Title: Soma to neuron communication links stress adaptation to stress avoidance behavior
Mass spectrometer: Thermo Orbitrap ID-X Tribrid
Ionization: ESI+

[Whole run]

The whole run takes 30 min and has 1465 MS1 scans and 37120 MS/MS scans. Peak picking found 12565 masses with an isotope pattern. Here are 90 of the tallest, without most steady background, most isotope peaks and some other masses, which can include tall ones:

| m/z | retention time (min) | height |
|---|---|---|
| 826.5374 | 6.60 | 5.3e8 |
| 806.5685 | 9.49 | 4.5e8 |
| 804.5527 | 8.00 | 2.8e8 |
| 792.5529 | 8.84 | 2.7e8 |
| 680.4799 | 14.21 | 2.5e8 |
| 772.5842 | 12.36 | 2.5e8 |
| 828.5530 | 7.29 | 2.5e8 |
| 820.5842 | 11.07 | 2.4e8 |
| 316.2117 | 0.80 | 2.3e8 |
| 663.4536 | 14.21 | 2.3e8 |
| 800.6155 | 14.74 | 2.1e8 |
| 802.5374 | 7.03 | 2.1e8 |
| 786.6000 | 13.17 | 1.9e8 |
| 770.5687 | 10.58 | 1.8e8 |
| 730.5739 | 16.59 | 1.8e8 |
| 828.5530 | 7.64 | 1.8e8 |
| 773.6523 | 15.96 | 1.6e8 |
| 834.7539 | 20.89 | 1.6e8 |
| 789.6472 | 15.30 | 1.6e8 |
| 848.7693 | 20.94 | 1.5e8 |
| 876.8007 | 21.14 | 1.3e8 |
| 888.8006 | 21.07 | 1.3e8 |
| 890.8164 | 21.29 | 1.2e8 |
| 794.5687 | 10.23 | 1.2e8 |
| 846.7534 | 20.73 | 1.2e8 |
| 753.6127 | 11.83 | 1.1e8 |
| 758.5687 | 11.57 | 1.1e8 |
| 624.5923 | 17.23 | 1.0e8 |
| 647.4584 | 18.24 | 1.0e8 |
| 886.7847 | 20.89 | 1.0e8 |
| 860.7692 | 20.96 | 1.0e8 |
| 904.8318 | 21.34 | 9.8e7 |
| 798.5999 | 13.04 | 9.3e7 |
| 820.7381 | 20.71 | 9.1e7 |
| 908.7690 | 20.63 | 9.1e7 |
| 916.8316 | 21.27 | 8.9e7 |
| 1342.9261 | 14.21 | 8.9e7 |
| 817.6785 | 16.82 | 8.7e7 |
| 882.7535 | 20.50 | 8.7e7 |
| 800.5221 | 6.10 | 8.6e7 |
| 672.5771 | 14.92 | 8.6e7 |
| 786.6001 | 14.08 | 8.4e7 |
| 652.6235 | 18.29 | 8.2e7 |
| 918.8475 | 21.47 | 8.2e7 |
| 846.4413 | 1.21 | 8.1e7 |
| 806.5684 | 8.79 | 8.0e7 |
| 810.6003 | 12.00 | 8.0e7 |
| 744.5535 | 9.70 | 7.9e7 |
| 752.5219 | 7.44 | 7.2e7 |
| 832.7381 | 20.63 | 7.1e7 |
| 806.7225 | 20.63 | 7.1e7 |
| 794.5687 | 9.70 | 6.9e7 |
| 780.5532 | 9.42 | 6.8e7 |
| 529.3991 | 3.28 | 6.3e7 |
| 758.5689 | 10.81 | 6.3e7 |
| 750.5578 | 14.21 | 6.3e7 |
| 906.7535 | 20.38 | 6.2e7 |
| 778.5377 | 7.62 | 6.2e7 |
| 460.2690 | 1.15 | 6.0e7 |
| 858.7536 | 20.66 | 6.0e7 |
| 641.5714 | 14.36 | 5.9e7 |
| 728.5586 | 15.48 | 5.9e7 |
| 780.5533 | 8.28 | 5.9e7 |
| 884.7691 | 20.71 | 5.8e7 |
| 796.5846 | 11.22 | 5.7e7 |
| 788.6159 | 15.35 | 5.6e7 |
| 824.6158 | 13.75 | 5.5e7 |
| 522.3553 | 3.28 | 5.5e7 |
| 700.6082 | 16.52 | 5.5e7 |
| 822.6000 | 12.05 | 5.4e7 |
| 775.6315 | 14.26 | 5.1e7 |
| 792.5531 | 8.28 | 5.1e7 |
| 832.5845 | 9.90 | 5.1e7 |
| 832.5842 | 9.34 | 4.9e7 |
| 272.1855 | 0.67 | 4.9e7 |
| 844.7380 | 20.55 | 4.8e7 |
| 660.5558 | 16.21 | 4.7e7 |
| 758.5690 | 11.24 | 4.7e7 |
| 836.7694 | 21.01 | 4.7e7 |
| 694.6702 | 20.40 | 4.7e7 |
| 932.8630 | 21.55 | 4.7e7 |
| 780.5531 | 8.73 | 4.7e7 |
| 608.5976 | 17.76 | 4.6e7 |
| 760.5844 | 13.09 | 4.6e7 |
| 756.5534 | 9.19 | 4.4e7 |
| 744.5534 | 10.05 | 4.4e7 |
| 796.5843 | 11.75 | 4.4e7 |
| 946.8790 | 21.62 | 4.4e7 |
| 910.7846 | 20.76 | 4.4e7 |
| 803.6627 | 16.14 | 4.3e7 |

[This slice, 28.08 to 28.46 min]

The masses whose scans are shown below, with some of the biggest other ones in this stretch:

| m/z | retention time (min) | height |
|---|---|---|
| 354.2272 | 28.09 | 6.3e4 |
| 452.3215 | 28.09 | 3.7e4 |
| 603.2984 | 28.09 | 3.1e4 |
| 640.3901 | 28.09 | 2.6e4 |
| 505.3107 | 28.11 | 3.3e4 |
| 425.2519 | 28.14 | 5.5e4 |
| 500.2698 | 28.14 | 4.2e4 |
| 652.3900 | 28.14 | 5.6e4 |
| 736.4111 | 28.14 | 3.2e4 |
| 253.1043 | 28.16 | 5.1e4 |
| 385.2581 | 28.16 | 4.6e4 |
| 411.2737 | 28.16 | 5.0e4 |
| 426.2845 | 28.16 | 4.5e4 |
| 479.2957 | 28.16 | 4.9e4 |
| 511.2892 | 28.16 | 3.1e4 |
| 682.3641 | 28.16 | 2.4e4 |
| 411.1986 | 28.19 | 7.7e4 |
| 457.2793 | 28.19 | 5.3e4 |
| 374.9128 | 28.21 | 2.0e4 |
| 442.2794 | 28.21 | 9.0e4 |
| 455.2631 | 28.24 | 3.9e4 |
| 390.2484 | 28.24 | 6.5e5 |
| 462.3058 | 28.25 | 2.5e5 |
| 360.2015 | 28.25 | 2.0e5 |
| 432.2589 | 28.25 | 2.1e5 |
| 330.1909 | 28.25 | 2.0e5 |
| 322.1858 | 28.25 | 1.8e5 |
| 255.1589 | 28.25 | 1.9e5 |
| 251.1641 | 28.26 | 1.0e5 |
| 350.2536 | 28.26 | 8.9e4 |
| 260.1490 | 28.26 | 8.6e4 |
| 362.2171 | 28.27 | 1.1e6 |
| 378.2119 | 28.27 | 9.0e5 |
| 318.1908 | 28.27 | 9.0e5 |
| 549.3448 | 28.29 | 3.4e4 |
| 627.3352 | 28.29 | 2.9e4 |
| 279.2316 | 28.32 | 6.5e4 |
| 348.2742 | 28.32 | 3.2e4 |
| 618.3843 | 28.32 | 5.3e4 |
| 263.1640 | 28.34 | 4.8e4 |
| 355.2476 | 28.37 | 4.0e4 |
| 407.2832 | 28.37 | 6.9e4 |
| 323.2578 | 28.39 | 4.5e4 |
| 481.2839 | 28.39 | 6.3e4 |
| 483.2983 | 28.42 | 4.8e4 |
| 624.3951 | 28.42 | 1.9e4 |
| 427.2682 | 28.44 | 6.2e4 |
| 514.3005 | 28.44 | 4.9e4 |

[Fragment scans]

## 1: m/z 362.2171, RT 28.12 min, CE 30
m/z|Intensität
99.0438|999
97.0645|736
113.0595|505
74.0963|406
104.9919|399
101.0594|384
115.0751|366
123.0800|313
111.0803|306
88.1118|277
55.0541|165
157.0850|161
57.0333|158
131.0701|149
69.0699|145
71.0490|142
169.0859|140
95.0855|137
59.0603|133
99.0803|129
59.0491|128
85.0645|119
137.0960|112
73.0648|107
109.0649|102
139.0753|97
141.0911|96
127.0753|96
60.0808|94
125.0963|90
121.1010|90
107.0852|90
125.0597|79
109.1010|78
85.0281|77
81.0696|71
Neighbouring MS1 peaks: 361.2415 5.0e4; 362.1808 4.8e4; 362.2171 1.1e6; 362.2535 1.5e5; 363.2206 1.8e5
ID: The ion is C17H32NO7+. Confidence 0.98.
Assigned peaks:
  55.0541 = C4H7+
  57.0333 = C3H5O+
  59.0491 = C3H7O+
  69.0699 = C5H9+
  71.0490 = C4H7O+
  73.0648 = C4H9O+
  81.0696 = C6H9+
  85.0281 = C4H5O2+
  85.0645 = C5H9O+
  95.0855 = C7H11+
  97.0645 = C6H9O+
  99.0438 = C5H7O2+
  99.0803 = C6H11O+
  101.0594 = C5H9O2+
  107.0852 = C8H11+
  109.0649 = C7H9O+
  109.1010 = C8H13+
  111.0803 = C7H11O+
  113.0595 = C6H9O2+
  115.0751 = C6H11O2+
  121.1010 = C9H13+
  123.0800 = C8H11O+
  125.0597 = C7H9O2+
  125.0963 = C8H13O+
  127.0753 = C7H11O2+
  131.0701 = C6H11O3+
  137.0960 = C9H13O+
  139.0753 = C8H11O2+
  141.0911 = C8H13O2+
  157.0850 = C8H13O3+
  169.0859 = C9H13O3+

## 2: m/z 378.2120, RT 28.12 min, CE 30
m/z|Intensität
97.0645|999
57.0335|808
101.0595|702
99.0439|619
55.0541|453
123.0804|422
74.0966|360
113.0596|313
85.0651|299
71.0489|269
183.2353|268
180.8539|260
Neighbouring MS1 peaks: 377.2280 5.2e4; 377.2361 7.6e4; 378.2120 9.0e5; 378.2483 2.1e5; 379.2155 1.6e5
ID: The ion is C17H32NO8+. Confidence 0.98.
Assigned peaks:
  55.0541 = C4H7+
  57.0335 = C3H5O+
  71.0489 = C4H7O+
  85.0651 = C5H9O+
  97.0645 = C6H9O+
  99.0439 = C5H7O2+
  101.0595 = C5H9O2+
  113.0596 = C6H9O2+
  123.0804 = C8H11O+

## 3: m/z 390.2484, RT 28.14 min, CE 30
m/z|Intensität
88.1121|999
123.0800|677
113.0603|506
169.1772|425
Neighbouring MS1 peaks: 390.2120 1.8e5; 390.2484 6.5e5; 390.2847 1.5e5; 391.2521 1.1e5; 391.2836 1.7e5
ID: Tentative composition C19H36NO7+. Confidence 0.52.
Assigned peaks:
  88.1121 = C5H14N+
  113.0603 = C6H9O2+
  123.0800 = C8H11O+

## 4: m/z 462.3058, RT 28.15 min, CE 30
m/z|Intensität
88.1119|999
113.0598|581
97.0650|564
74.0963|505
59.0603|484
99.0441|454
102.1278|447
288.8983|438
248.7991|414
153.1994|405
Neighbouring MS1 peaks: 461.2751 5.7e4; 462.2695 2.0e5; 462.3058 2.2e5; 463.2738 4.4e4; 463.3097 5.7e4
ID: Tentative composition C23H44NO8+. Another ion of the same compound would help confirm this. Confidence 0.53. The spectrum may be mixed.
Assigned peaks:
  74.0963 = C4H12N+
  88.1119 = C5H14N+
  97.0650 = C6H9O+
  99.0441 = C5H7O2+
  102.1278 = C6H16N+
  113.0598 = C6H9O2+

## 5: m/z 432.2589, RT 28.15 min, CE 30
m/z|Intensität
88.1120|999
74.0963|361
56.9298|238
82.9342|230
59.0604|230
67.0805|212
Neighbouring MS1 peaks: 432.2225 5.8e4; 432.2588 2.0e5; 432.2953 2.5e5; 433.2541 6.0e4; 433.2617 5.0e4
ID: By mass alone: 88.1120 C5H14N+, 74.0963 C4H12N+, 59.0604 C2H7N2+. The spectrum may be mixed.

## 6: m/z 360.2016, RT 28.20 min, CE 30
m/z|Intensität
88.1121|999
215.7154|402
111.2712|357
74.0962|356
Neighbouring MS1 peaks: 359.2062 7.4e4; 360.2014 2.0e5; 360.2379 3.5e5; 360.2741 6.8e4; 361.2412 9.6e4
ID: Tentative composition C17H30NO7+. A better scan would help confirm this. Confidence 0.80. The spectrum may be mixed.
Assigned peaks:
  74.0962 = C4H12N+
  88.1121 = C5H14N+

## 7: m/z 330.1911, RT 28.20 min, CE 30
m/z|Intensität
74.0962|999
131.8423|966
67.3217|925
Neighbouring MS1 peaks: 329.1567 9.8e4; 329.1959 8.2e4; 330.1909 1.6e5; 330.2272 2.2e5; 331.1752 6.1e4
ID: Tentative composition C16H28NO6+. A better scan would help confirm this. Some main peaks are unassigned, so the spectrum may be mixed. The spectrum may be mixed.

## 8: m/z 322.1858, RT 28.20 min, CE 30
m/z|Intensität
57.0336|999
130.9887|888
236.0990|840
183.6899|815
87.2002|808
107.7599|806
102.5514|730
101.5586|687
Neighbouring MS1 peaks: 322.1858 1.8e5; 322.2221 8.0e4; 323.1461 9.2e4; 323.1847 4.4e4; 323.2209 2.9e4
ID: Tentative composition C14H28NO7+. Another ion of the same compound would help confirm this. Some main peaks are unassigned, so the spectrum may be mixed.

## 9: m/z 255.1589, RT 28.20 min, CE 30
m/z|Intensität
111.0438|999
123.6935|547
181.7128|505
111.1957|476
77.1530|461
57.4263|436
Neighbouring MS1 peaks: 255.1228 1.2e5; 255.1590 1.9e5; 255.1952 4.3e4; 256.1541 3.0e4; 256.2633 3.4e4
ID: The ion is C14H23O4+. A better scan would help confirm this. Some main peaks are unassigned, so the spectrum may be mixed.

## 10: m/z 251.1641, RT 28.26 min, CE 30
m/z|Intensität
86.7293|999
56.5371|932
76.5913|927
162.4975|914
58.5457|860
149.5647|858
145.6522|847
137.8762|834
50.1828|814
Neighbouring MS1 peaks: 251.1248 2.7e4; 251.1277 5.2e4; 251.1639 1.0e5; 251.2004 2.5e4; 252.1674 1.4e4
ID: The ion is C15H23O3+. A better scan would help confirm this. Some main peaks are unassigned, so the spectrum may be mixed. The spectrum may be mixed.

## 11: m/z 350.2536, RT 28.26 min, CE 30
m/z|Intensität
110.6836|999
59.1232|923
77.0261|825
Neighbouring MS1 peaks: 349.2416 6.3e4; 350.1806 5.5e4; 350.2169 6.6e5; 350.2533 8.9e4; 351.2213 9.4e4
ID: Tentative composition C17H36NO6+. A better scan would help confirm this. Some main peaks are unassigned, so the spectrum may be mixed. The spectrum may be mixed.

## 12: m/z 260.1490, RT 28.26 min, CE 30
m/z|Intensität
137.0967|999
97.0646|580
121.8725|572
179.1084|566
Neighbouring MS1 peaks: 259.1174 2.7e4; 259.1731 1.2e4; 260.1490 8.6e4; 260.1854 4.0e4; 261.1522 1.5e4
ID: Tentative composition C12H22NO5+. Confidence 0.51.
Assigned peaks:
  97.0646 = C6H9O+
  137.0967 = C9H13O+

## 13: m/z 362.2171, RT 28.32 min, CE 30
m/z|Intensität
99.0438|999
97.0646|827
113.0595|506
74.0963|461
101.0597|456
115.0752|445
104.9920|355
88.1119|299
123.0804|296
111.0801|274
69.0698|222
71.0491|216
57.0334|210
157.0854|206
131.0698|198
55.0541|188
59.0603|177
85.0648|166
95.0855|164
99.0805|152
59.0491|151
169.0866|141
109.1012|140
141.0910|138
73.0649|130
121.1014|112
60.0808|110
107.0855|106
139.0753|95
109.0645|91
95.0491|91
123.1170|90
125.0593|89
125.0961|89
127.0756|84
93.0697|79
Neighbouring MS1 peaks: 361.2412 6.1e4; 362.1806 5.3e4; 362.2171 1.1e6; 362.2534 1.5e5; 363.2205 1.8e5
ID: The ion is C17H32NO7+. Confidence 0.98.
Assigned peaks:
  55.0541 = C4H7+
  57.0334 = C3H5O+
  59.0491 = C3H7O+
  69.0698 = C5H9+
  71.0491 = C4H7O+
  73.0649 = C4H9O+
  85.0648 = C5H9O+
  93.0697 = C7H9+
  95.0491 = C6H7O+
  95.0855 = C7H11+
  97.0646 = C6H9O+
  99.0438 = C5H7O2+
  99.0805 = C6H11O+
  101.0597 = C5H9O2+
  107.0855 = C8H11+
  109.0645 = C7H9O+
  109.1012 = C8H13+
  111.0801 = C7H11O+
  113.0595 = C6H9O2+
  115.0752 = C6H11O2+
  121.1014 = C9H13+
  123.0804 = C8H11O+
  123.1170 = C9H15+
  125.0593 = C7H9O2+
  125.0961 = C8H13O+
  127.0756 = C7H11O2+
  131.0698 = C6H11O3+
  139.0753 = C8H11O2+
  141.0910 = C8H13O2+
  157.0854 = C8H13O3+

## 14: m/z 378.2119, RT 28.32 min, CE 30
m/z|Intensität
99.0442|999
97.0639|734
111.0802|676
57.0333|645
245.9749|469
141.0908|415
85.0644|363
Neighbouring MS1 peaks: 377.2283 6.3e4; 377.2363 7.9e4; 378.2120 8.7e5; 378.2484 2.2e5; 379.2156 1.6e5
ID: Likely formula C17H28O8 ([M+NH4]+, ion C17H32NO8+). A better scan would help confirm this. Confidence 0.80.
Assigned peaks:
  57.0333 = C3H5O+
  85.0644 = C5H9O+
  97.0639 = C6H9O+
  99.0442 = C5H7O2+
  111.0802 = C7H11O+
  141.0908 = C8H13O2+
Possible structures for C17H28O8 [M+NH4]+ (probability):
  C(OCC(COCC1CO1)(COCC1CO1)COCC1CO1)C1CO1 (0.10)
  not listed (0.90)

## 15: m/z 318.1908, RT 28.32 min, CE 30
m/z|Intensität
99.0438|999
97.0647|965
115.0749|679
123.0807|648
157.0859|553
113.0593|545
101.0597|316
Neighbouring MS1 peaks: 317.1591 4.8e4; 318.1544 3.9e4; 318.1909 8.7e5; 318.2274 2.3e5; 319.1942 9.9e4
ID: Tentative composition C15H28NO6+. Confidence 0.87.
Assigned peaks:
  97.0647 = C6H9O+
  99.0438 = C5H7O2+
  101.0597 = C5H9O2+
  113.0593 = C6H9O2+
  115.0749 = C6H11O2+
  123.0807 = C8H11O+
  157.0859 = C8H13O3+

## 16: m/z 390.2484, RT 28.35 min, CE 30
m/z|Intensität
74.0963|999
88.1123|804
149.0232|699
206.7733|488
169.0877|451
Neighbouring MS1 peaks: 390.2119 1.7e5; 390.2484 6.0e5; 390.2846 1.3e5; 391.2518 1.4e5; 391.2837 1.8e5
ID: Tentative composition C19H36NO7+. A better scan would help confirm this. Confidence 0.82.
Assigned peaks:
  74.0963 = C4H12N+
  88.1123 = C5H14N+
  149.0232 = C8H5O3+
  169.0877 = C12H11N+•

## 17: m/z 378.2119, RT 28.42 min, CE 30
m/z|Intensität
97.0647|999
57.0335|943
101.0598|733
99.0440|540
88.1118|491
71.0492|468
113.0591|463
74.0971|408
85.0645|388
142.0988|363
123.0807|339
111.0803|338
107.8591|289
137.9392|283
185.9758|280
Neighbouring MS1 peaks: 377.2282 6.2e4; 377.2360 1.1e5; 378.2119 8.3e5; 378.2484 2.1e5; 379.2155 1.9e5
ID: The ion is C17H32NO8+. Confidence 0.98.
Assigned peaks:
  57.0335 = C3H5O+
  71.0492 = C4H7O+
  85.0645 = C5H9O+
  97.0647 = C6H9O+
  99.0440 = C5H7O2+
  101.0598 = C5H9O2+
  111.0803 = C7H11O+
  113.0591 = C6H9O2+
  123.0807 = C8H11O+

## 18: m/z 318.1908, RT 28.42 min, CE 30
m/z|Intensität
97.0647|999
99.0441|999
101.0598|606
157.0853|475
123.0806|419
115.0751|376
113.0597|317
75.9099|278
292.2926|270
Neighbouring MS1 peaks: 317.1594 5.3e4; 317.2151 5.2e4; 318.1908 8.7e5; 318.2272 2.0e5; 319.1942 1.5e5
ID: Tentative composition C15H28NO6+. Confidence 0.87.
Assigned peaks:
  97.0647 = C6H9O+
  99.0441 = C5H7O2+
  101.0598 = C5H9O2+
  113.0597 = C6H9O2+
  115.0751 = C6H11O2+
  123.0806 = C8H11O+
  157.0853 = C8H13O3+

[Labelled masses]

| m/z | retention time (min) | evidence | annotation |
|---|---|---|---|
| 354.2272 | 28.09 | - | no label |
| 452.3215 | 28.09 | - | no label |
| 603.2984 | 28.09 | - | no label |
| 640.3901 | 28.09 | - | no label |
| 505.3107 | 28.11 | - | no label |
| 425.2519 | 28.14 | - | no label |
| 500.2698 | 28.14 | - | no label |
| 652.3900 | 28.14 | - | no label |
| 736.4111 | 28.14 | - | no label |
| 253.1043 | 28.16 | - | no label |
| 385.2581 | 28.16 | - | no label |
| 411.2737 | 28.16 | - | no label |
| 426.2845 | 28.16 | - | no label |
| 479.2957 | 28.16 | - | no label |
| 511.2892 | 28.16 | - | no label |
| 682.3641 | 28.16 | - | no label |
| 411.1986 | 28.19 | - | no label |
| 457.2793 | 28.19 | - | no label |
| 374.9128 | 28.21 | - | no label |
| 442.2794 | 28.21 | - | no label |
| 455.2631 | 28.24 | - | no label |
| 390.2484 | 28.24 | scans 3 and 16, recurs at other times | tentatively C19H36NO7+ (perhaps background, or a peak's tail) |
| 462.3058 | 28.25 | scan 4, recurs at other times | tentatively C23H44NO8+ (the spectrum may be mixed) (perhaps background, or a peak's tail) |
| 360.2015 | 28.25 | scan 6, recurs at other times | tentatively C17H30NO7+ (the spectrum may be mixed) (perhaps background, or a peak's tail) |
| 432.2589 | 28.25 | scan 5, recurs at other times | no label (perhaps background, or a peak's tail) |
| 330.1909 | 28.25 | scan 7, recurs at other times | tentatively C16H28NO6+ (the spectrum may be mixed) (perhaps background, or a peak's tail) |
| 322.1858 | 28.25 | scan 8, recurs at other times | tentatively C14H28NO7+ (the spectrum may be mixed) (perhaps background, or a peak's tail) |
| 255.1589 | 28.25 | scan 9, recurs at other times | probably C14H23O4+ (the spectrum may be mixed) (perhaps background, or a peak's tail) |
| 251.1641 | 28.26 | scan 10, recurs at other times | probably C15H23O3+ (the spectrum may be mixed) (perhaps background, or a peak's tail) |
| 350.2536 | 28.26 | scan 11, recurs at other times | tentatively C17H36NO6+ (the spectrum may be mixed) (perhaps background, or a peak's tail) |
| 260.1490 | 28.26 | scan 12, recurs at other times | tentatively C12H22NO5+ (perhaps background, or a peak's tail) |
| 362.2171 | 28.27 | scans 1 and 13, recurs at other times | C17H32NO7+ (perhaps background, or a peak's tail) |
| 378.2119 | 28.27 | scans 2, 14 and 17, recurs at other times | probably C17H28O8 [M+NH4]+ (perhaps background, or a peak's tail) |
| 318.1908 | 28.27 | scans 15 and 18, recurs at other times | tentatively C15H28NO6+ (perhaps background, or a peak's tail) |
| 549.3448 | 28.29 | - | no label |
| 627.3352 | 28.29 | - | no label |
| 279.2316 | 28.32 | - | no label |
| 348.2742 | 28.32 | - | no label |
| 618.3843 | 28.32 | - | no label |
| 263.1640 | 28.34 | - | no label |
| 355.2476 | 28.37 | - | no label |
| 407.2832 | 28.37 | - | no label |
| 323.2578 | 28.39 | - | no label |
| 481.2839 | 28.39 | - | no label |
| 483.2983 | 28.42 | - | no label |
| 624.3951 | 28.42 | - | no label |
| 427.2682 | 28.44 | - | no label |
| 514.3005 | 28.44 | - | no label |